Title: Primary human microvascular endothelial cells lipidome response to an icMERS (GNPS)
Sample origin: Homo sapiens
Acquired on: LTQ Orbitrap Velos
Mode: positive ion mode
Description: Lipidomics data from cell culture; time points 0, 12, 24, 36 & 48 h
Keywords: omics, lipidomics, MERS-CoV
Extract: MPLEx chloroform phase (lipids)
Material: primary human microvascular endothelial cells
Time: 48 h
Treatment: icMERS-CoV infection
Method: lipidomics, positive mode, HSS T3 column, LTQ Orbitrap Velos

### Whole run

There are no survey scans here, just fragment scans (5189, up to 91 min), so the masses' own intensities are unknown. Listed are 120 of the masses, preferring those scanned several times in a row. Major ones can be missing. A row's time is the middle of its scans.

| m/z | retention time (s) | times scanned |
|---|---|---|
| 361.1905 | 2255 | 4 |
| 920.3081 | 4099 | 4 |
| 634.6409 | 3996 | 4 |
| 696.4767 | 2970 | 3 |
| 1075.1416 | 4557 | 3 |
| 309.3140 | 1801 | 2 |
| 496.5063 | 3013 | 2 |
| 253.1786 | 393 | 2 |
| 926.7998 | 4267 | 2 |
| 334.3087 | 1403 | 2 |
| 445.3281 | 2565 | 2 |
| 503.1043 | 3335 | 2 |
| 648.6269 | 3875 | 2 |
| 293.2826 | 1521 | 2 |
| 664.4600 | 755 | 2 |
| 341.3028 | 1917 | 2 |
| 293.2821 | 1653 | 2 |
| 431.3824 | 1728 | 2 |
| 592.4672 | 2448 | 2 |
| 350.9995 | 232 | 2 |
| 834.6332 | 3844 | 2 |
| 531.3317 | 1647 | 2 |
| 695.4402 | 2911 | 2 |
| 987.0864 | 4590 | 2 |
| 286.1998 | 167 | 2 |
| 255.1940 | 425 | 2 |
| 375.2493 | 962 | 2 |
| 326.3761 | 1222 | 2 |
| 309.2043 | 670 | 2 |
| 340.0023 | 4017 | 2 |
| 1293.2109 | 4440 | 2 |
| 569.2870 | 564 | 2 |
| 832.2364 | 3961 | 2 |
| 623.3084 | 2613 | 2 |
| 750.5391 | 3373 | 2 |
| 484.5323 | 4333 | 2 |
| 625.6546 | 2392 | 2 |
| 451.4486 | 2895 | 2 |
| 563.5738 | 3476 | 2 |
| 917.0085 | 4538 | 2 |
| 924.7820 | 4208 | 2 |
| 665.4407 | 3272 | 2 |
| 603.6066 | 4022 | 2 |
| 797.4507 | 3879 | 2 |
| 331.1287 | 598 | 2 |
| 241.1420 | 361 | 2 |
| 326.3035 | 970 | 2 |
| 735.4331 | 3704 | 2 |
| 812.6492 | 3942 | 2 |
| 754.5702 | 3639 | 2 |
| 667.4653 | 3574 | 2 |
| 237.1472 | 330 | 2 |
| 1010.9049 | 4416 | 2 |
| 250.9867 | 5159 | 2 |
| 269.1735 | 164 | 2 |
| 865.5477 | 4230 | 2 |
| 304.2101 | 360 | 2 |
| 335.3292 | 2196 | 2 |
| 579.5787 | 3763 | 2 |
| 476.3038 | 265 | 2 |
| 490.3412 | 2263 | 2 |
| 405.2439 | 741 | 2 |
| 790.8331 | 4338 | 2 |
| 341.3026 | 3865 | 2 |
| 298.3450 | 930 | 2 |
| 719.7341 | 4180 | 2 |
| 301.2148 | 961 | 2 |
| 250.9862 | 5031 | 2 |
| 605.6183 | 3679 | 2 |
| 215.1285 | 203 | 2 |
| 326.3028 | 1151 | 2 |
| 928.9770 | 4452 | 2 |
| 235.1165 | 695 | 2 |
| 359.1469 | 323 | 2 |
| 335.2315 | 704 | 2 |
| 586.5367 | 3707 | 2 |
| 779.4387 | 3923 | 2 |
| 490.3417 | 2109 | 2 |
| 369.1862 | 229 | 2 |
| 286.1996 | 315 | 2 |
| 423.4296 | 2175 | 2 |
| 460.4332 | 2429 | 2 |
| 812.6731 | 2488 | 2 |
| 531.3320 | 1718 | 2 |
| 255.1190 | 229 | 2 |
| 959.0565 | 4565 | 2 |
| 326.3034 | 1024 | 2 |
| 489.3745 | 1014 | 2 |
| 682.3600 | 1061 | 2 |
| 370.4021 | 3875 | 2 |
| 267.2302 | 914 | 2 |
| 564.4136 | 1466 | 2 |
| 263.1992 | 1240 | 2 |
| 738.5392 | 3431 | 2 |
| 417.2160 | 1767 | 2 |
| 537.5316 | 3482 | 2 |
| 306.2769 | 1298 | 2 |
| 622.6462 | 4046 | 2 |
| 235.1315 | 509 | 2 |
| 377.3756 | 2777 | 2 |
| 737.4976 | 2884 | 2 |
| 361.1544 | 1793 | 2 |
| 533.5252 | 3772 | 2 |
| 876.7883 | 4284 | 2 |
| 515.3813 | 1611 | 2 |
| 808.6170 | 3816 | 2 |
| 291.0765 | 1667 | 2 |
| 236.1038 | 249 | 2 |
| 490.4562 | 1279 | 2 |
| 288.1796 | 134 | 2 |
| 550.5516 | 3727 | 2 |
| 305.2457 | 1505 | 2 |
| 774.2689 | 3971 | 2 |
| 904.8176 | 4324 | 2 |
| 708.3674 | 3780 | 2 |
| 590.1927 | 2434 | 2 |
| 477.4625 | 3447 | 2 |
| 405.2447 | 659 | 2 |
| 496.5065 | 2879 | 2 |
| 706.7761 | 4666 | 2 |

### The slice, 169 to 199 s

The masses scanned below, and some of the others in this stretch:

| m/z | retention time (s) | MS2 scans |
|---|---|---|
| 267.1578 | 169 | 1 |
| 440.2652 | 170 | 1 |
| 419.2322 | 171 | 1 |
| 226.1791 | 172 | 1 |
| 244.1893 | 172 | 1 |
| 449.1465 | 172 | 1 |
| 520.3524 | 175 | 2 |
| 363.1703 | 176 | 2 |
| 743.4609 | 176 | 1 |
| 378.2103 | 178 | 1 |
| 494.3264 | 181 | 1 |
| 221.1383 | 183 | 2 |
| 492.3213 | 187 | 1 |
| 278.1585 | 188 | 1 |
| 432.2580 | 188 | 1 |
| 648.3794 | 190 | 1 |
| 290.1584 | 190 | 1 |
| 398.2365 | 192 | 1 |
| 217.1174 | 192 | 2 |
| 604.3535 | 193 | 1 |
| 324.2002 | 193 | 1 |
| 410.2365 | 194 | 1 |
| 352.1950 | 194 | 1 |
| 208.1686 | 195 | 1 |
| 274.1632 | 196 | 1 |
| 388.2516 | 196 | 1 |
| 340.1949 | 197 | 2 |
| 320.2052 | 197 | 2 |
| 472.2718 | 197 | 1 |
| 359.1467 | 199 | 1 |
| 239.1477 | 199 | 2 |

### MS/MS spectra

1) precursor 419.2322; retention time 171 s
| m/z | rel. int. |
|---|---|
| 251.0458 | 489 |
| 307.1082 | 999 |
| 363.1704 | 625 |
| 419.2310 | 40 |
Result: Tentatively CC(C)(C)c1ccc(OP(=O)(O)Oc2ccccc2C(C)(C)C)c(C(C)(C)C)c1 or a related isomer (C24H35O4P, [M+H]+). Likely class: Organic phosphoric acids and derivatives.
Annotated peaks:
251.0458: C12H12O4P+
307.1082: C16H20O4P+
363.1704: C20H28O4P+ loss of C4H8
419.2310: precursor
Structure candidates for C24H35O4P [M+H]+, most likely first:
CC(C)(C)c1ccc(OP(=O)(O)Oc2ccccc2C(C)(C)C)c(C(C)(C)C)c1: 0.20
CC(C)(C)c1ccc(OP(=O)(O)Oc2ccc(C(C)(C)C)cc2C(C)(C)C)cc1 (in silico): 0.05
none of these: 0.75

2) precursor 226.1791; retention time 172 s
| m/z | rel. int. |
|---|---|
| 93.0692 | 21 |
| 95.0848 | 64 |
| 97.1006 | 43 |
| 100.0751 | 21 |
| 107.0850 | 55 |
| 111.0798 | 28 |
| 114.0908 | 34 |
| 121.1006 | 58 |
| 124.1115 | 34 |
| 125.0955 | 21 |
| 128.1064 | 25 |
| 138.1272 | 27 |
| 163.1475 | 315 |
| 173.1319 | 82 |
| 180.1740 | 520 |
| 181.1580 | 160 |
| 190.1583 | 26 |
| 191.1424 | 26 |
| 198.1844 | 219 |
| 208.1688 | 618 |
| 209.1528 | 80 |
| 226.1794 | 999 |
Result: The ion is C13H24NO2+.
Annotated peaks:
95.0848: C7H11+
97.1006: C7H13+
107.0850: C8H11+
111.0798: C7H11O+
114.0908: C6H12NO+
121.1006: C9H13+
124.1115: C8H14N+
138.1272: C9H16N+ loss of C4H8O2
163.1475: C12H19+ loss of CH5NO2
173.1319: C13H17+ loss of 2 H2O + NH3
180.1740: C12H22N+ loss of CH2O2
181.1580: C12H21O+ loss of CH3NO
190.1583: C13H20N+ loss of 2 H2O
191.1424: C13H19O+ loss of H2O + NH3
198.1844: C12H24NO+ loss of CO
208.1688: C13H22NO+ loss of H2O
209.1528: C13H21O2+ loss of NH3
226.1794: precursor

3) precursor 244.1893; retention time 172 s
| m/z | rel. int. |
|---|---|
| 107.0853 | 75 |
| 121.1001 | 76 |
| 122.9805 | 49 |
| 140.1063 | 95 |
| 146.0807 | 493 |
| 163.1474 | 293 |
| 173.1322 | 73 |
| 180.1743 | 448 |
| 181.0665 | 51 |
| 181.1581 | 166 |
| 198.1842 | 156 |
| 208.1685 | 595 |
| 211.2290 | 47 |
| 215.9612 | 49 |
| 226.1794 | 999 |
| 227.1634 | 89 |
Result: The ion is C13H26NO3+.
Annotated peaks:
107.0853: C8H11+
121.1001: C9H13+
140.1063: C8H14NO+
146.0807: C6H12NO3+ loss of C7H14
163.1474: C12H19+
173.1322: C13H17+
180.1743: C12H22N+ loss of CH2O2 + H2O
181.1581: C12H21O+ loss of CH5NO2
198.1842: C12H24NO+ loss of CH2O2
208.1685: C13H22NO+ loss of 2 H2O
226.1794: C13H24NO2+ loss of H2O
227.1634: C13H23O3+ loss of NH3

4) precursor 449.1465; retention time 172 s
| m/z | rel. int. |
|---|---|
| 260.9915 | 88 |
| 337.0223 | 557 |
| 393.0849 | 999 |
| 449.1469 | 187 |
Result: Ion formula probably C19H31O8P2+. This scan alone may not settle the call.
Annotated peaks:
260.9915: C5H11O8P2+
337.0223: C11H15O8P2+
393.0849: C15H23O8P2+ loss of C4H8
449.1469: precursor
Structure candidates for C19H30O8P2 [M+H]+, most likely first:
CC(C)(C)c1ccc(OP2(=O)OCC3(COP(=O)(O)OC3)CO2)c(C(C)(C)C)c1: 0.32
none of these: 0.68

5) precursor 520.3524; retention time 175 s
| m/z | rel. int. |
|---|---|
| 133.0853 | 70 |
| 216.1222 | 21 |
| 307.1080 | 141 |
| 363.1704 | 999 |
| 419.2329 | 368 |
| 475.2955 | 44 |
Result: C30H51NO4P+; most likely C30H47O4P as [M+NH4]+. No structure assigned.
Annotated peaks:
307.1080: C16H20O4P+
363.1704: C20H28O4P+
419.2329: C24H36O4P+
475.2955: C28H44O4P+ loss of C2H7N
Structure candidates for C30H47O4P [M+NH4]+, most likely first:
bis(2,4-ditert-butylphenyl) ethyl phosphate, CCOP(=O)(Oc1ccc(C(C)(C)C)cc1C(C)(C)C)Oc1ccc(C(C)(C)C)cc1C(C)(C)C: 0.42
none of these: 0.58

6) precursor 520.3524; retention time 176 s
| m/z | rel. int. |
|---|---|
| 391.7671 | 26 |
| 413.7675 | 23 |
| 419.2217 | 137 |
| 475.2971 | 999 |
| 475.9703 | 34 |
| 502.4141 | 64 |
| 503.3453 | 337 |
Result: Tentatively bis(2,4-ditert-butylphenyl) ethyl phosphate, CCOP(=O)(Oc1ccc(C(C)(C)C)cc1C(C)(C)C)Oc1ccc(C(C)(C)C)cc1C(C)(C)C (C30H47O4P, [M+NH4]+). This scan alone may not settle the call.
Annotated peaks:
475.2971: C28H44O4P+ loss of C2H7N
Structure candidates for C30H47O4P [M+NH4]+, most likely first:
bis(2,4-ditert-butylphenyl) ethyl phosphate, CCOP(=O)(Oc1ccc(C(C)(C)C)cc1C(C)(C)C)Oc1ccc(C(C)(C)C)cc1C(C)(C)C: 0.58
none of these: 0.42

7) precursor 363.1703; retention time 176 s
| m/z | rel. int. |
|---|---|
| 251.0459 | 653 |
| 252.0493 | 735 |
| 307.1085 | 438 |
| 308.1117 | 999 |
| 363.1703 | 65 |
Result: C20H28O4P+; most likely C20H27O4P as [M+H]+. No structure assigned. Some main peaks are unassigned, so the spectrum may be mixed.

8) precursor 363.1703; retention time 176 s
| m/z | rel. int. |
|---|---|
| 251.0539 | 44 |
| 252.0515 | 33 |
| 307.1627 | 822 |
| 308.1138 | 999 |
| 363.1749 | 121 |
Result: Ion formula probably C20H28O4P+. This scan alone may not settle the call. Some main peaks are unassigned, so the spectrum may be mixed.

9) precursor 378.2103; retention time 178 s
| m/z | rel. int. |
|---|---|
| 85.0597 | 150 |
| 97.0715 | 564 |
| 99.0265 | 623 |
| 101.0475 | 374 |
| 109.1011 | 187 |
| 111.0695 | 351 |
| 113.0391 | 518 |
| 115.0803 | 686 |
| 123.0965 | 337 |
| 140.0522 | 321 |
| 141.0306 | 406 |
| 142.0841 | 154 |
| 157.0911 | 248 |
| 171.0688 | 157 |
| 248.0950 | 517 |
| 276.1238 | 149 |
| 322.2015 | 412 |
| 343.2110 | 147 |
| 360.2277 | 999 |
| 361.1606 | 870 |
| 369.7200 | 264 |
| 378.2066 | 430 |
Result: Fragments with one fitting formula: 109.1011 C8H13+. No formula scored well. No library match.

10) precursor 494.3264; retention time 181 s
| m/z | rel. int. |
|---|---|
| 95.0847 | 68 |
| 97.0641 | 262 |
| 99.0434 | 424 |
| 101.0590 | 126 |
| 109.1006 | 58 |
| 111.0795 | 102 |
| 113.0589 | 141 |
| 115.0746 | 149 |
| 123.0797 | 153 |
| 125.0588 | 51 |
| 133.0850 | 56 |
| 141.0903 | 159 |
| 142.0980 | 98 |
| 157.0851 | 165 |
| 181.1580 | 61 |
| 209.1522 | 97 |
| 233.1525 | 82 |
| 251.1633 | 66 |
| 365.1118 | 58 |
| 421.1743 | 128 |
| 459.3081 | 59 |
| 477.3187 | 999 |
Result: Fragments with one fitting formula: 157.0851 C8H13O3+, 141.0903 C8H13O2+, 109.1006 C8H13+, 95.0847 C7H11+. No formula scored well. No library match.

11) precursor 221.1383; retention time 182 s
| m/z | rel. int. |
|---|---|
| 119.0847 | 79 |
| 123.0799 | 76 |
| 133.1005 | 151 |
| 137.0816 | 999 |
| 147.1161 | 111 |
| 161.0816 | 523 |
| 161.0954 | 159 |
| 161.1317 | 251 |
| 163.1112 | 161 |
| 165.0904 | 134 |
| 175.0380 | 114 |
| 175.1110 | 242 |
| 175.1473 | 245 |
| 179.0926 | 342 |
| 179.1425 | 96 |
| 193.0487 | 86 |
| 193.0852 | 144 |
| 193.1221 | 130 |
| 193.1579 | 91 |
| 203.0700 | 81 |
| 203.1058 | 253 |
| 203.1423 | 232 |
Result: Neutral losses: C3H6 to 179.0926. Fragments with one fitting formula: 161.1317 C12H17+, 147.1161 C11H15+, 137.0816 C6H9N4+. Tentative formulas, best first: C11H17N4O+ 0.08. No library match.

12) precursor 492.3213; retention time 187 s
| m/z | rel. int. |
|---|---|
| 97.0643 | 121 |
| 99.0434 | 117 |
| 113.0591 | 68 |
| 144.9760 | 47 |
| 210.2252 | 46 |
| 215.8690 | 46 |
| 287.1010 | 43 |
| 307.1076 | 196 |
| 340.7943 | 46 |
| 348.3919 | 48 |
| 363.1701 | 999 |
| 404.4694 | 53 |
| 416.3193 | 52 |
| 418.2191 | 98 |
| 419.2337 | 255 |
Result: Ion formula probably C28H47NO4P+. This ion alone may not settle the call.
Annotated peaks:
97.0643: C6H9O+
307.1076: C16H20O4P+
363.1701: C20H28O4P+
419.2337: C24H36O4P+ loss of C4H11N

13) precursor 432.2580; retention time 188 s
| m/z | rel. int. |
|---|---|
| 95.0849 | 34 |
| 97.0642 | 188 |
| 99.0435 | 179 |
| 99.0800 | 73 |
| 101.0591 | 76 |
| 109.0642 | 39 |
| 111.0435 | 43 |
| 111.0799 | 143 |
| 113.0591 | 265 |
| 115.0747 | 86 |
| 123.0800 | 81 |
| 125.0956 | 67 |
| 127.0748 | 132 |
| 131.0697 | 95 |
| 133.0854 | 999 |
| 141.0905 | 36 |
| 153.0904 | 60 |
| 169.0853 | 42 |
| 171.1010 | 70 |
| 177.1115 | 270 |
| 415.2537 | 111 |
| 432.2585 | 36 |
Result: Fragments with one fitting formula: 171.1010 C9H15O3+, 133.0854 C6H13O3+, 131.0697 C6H11O3+, 127.0748 C7H11O2+, 125.0956 C8H13O+, 123.0800 C8H11O+, 113.0591 C6H9O2+, 111.0799 C7H11O+, 99.0800 C6H11O+. Commonly read as 133.0854 (polyethylene glycol unit), though other structures fit. Tentative formulas, best first: C21H38NO8+ 0.39. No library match.

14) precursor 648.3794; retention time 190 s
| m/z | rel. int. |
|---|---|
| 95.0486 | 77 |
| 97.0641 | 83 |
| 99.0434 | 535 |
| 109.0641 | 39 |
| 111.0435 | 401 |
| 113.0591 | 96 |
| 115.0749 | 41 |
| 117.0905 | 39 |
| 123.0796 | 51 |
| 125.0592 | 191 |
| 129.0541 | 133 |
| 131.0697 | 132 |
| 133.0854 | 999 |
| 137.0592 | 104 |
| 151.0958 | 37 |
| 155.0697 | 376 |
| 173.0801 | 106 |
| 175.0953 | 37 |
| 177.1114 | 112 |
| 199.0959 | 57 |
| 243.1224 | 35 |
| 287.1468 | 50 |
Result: C28H58NO15+; most likely C28H54O15 as [M+NH4]+. No structure assigned.
Annotated peaks:
95.0486: C6H7O+
97.0641: C6H9O+
99.0434: C5H7O2+
111.0435: C6H7O2+
113.0591: C6H9O2+
115.0749: C6H11O2+
123.0796: C8H11O+
125.0592: C7H9O2+
129.0541: C6H9O3+
131.0697: C6H11O3+
133.0854: C6H13O3+
137.0592: C8H9O2+
155.0697: C8H11O3+
173.0801: C8H13O4+
177.1114: C8H17O4+
199.0959: C10H15O4+
287.1468: C14H23O6+

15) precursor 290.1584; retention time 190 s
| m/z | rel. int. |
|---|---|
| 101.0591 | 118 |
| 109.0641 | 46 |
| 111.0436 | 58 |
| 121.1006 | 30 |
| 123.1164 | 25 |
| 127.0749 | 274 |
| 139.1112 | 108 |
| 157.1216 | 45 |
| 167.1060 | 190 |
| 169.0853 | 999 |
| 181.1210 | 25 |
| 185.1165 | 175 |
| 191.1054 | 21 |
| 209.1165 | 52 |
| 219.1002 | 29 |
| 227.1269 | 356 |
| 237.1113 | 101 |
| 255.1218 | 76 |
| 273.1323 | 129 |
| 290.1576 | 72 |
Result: The ion is C13H24NO6+.
Annotated peaks:
101.0591: C5H9O2+
109.0641: C7H9O+
111.0436: C6H7O2+
127.0749: C7H11O2+
139.1112: C9H15O+
157.1216: C9H17O2+
167.1060: C10H15O2+
169.0853: C9H13O3+
185.1165: C10H17O3+
209.1165: C12H17O3+
227.1269: C12H19O4+ loss of CH5NO2
237.1113: C13H17O4+ loss of 2 H2O + NH3
255.1218: C13H19O5+ loss of H2O + NH3
273.1323: C13H21O6+ loss of NH3
290.1576: precursor

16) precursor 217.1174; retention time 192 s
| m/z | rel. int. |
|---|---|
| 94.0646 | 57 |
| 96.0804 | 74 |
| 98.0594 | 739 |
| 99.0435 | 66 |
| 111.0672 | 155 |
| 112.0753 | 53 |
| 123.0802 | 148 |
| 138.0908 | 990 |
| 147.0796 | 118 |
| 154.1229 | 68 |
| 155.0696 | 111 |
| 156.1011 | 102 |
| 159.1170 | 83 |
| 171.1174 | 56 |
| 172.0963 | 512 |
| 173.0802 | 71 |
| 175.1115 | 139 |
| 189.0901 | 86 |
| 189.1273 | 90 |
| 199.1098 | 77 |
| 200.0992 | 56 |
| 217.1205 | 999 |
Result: Neutral losses: CH3NO to 172.0963. Tentative formulas, best first: C9H17N2O4+ 0.83. Top candidate: [M+H]+ of C9H16N2O4. Under C9H17N2O4+: peaks explained: 173.0802 C8H13O4+, 172.0963 C8H14NO3+, 156.1011 C8H14NO2+, 155.0696 C8H11O3+, 138.0908 C8H12NO+, 123.0802 C8H11O+, 112.0753 C6H10NO+, 99.0435 C5H7O2+, 98.0594 C5H8NO+, 96.0804 C6H10N+, 94.0646 C6H8N+. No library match.

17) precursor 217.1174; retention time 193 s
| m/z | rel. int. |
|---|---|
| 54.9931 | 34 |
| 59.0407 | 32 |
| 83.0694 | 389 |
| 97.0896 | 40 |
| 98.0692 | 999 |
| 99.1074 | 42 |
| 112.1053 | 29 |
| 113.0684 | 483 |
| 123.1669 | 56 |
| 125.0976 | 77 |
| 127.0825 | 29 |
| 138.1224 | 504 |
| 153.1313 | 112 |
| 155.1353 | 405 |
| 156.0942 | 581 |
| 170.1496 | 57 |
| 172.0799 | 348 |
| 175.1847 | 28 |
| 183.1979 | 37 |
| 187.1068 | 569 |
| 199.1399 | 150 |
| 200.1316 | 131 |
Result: The ion is C9H17N2O4+. This scan alone may not settle the call.

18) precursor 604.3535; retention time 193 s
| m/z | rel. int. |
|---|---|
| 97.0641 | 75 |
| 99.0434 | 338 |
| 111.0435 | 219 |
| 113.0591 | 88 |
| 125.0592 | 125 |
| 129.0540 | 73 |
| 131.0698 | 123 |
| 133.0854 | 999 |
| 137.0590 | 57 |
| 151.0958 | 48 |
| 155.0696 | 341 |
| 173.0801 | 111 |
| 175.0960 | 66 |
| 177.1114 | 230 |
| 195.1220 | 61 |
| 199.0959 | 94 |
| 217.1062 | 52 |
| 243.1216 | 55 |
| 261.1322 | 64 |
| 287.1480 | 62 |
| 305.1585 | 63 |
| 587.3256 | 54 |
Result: C26H54NO14+; most likely C26H50O14 as [M+NH4]+. No structure assigned.
Annotated peaks:
97.0641: C6H9O+
99.0434: C5H7O2+
111.0435: C6H7O2+
113.0591: C6H9O2+
125.0592: C7H9O2+
129.0540: C6H9O3+
131.0698: C6H11O3+
133.0854: C6H13O3+
137.0590: C8H9O2+
151.0958: C6H15O4+
155.0696: C8H11O3+
173.0801: C8H13O4+
175.0960: C8H15O4+
177.1114: C8H17O4+
195.1220: C8H19O5+
199.0959: C10H15O4+
217.1062: C10H17O5+
243.1216: C12H19O5+
261.1322: C12H21O6+
287.1480: C14H23O6+
305.1585: C14H25O7+
587.3256: C26H51O14+ loss of NH3

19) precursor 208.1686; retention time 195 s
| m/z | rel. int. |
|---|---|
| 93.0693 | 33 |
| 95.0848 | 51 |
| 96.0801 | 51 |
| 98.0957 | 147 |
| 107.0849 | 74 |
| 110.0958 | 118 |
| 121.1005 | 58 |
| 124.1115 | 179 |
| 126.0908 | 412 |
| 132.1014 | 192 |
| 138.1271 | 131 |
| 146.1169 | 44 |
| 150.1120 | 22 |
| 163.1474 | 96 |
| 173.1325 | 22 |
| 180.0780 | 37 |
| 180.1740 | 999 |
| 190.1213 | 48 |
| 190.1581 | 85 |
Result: The ion is C13H22NO+.
Annotated peaks:
95.0848: C7H11+
96.0801: C6H10N+
98.0957: C6H12N+
107.0849: C8H11+
110.0958: C7H12N+ loss of C6H10O
121.1005: C9H13+ loss of C4H9NO
124.1115: C8H14N+ loss of C5H8O
126.0908: C7H12NO+ loss of C6H10
138.1271: C9H16N+ loss of C4H6O
163.1474: C12H19+ loss of CH3NO
180.1740: C12H22N+ loss of CO
190.1581: C13H20N+ loss of H2O

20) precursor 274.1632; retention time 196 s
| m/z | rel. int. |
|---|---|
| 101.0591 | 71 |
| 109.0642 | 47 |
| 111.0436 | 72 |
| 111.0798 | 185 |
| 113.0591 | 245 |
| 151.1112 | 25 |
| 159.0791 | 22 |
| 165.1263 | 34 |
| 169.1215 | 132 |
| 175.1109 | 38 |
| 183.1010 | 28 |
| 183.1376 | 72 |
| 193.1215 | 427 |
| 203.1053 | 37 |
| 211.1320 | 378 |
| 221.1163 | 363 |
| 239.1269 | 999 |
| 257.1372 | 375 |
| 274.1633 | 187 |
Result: C13H24NO5+; most likely C13H20O5 as [M+NH4]+. No structure assigned.
Annotated peaks:
101.0591: C5H9O2+
109.0642: C7H9O+
111.0436: C6H7O2+
111.0798: C7H11O+
113.0591: C6H9O2+
169.1215: C10H17O2+
183.1376: C11H19O2+ loss of C2H5NO3
193.1215: C12H17O2+
211.1320: C12H19O3+ loss of CH5NO2
221.1163: C13H17O3+ loss of 2 H2O + NH3
239.1269: C13H19O4+ loss of H2O + NH3
257.1372: C13H21O5+ loss of NH3
274.1633: precursor
Structure candidates for C13H20O5 [M+NH4]+, most likely first:
CC1CC(C)(C2OC(=O)C(C)C(O)C2C)OC1=O: 0.23
CC(=O)C1(C)CC2(O)CC(C)(C(C)=O)OC2(C)O1: 0.08
none of these: 0.69

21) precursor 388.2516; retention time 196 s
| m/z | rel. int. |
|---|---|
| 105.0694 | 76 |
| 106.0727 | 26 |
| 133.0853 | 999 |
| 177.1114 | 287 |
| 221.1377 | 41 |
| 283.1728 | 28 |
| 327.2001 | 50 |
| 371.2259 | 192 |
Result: Best structure, with high confidence: Octaethylene glycol, OCCOCCOCCOCCOCCOCCOCCOCCO (C16H34O9, [M+NH4]+). Likely class: Organooxygen compounds.
Annotated peaks:
105.0694: C8H9+
133.0853: C6H13O3+ from *CCOCCOCCO
177.1114: C8H17O4+ from *CCOCCOCCOCCO
327.2001: C14H31O8+ from *OCCOCCOCCOCCOCCOCCOCCO
371.2259: C16H35O9+ loss of NH3
Structure candidates for C16H34O9 [M+NH4]+, most likely first:
Octaethylene glycol, OCCOCCOCCOCCOCCOCCOCCOCCO: 0.91
none of these: 0.09

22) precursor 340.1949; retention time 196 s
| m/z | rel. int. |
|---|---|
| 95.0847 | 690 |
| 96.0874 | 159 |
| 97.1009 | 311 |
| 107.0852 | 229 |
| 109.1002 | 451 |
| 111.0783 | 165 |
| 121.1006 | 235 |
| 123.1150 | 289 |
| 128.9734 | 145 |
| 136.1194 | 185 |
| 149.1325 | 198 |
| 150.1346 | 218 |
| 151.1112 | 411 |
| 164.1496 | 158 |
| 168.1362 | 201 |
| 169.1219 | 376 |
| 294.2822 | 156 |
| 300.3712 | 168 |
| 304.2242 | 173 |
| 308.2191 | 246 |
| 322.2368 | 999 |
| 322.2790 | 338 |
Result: Fragments with one fitting formula: 169.1219 C10H17O2+, 151.1112 C10H15O+, 149.1325 C11H17+, 121.1006 C9H13+, 109.1002 C8H13+, 107.0852 C8H11+, 97.1009 C7H13+, 95.0847 C7H11+. No formula scored well. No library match.

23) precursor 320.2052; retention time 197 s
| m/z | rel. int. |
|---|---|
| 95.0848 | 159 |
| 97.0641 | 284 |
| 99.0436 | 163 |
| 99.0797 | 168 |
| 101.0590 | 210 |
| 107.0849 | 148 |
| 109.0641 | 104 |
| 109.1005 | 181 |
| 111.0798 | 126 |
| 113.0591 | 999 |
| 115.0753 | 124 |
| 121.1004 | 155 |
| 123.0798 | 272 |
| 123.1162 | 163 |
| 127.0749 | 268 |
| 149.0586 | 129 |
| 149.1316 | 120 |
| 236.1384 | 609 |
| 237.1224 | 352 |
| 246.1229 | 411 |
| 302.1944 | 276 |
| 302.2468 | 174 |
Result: Neutral losses: H2O to 302.1944. Fragments with one fitting formula: 149.1316 C11H17+, 127.0749 C7H11O2+, 123.1162 C9H15+, 121.1004 C9H13+, 115.0753 C6H11O2+, 113.0591 C6H9O2+, 111.0798 C7H11O+, 109.1005 C8H13+, 107.0849 C8H11+, 99.0436 C5H7O2+, 95.0848 C7H11+. No formula scored well. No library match.

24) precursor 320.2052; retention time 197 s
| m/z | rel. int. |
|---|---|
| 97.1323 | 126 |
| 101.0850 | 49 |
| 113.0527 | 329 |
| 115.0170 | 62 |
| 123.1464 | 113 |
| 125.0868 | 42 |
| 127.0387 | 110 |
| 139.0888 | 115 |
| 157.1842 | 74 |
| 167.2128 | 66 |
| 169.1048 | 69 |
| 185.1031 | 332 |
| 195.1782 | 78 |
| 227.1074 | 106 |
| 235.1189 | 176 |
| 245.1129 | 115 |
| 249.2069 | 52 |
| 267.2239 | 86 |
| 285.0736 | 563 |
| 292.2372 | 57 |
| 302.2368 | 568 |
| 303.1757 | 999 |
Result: Ion formula probably C15H30NO6+. This scan alone may not settle the call.

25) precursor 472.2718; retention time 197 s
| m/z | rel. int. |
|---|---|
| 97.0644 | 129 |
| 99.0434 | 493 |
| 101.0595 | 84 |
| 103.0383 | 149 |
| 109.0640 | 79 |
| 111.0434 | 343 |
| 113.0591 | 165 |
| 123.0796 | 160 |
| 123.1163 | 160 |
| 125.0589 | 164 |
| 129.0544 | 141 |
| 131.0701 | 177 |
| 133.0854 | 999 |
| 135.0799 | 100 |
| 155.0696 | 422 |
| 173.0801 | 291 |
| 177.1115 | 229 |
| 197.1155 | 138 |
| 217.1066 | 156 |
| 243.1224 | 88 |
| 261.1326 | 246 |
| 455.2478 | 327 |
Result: C20H42NO11+; most likely C20H38O11 as [M+NH4]+. No structure assigned.
Annotated peaks:
97.0644: C6H9O+
99.0434: C5H7O2+
101.0595: C5H9O2+
103.0383: C4H7O3+
109.0640: C7H9O+
111.0434: C6H7O2+
113.0591: C6H9O2+
123.0796: C8H11O+
123.1163: C9H15+
125.0589: C7H9O2+
129.0544: C6H9O3+
131.0701: C6H11O3+
133.0854: C6H13O3+
135.0799: C9H11O+
155.0696: C8H11O3+
173.0801: C8H13O4+
177.1115: C8H17O4+
197.1155: C11H17O3+
217.1066: C10H17O5+
243.1224: C12H19O5+
455.2478: C20H39O11+ loss of NH3

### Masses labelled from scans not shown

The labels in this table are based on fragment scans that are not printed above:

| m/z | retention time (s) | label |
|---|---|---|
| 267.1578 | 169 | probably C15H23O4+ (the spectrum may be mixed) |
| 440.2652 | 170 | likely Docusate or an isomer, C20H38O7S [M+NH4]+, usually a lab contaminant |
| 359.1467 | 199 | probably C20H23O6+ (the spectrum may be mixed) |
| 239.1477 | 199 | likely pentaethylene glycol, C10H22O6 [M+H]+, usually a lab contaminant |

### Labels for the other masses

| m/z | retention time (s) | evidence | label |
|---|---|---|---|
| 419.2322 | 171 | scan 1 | tentatively CC(C)(C)c1ccc(OP(=O)(O)Oc2ccccc2C(C)(C)C)c(C(C)(C)C)c1 or an isomer, C24H35O4P [M+H]+, usually a lab contaminant |
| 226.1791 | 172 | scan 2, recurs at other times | C13H24NO2+ (perhaps background, or a peak's tail) |
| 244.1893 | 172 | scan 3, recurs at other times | C13H26NO3+ (perhaps background, or a peak's tail) |
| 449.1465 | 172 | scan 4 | tentatively C19H31O8P2+ |
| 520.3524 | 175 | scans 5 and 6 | tentatively bis(2,4-ditert-butylphenyl) ethyl phosphate, C30H47O4P [M+NH4]+, usually a lab contaminant |
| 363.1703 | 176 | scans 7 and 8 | probably C20H27O4P [M+H]+ (the spectrum may be mixed) |
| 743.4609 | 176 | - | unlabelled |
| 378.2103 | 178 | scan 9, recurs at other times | unlabelled (perhaps background, or a peak's tail) |
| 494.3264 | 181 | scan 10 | unlabelled |
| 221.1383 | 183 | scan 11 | unlabelled |
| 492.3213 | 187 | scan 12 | tentatively C28H47NO4P+ |
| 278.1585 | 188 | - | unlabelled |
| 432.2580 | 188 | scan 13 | unlabelled |
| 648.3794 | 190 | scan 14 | probably C28H54O15 [M+NH4]+ |
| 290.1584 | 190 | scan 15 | C13H24NO6+ |
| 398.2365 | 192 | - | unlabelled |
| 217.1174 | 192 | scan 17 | probably C9H17N2O4+ |
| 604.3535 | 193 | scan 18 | probably C26H50O14 [M+NH4]+ |
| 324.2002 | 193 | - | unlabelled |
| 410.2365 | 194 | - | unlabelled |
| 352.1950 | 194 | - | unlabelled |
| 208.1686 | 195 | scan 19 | C13H22NO+ |
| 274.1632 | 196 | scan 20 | probably C13H20O5 [M+NH4]+ |
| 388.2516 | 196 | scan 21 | Octaethylene glycol, C16H34O9 [M+NH4]+, usually a lab contaminant |
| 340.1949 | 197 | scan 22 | unlabelled |
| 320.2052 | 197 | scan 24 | tentatively C15H30NO6+ |
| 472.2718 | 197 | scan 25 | probably C20H38O11 [M+NH4]+ |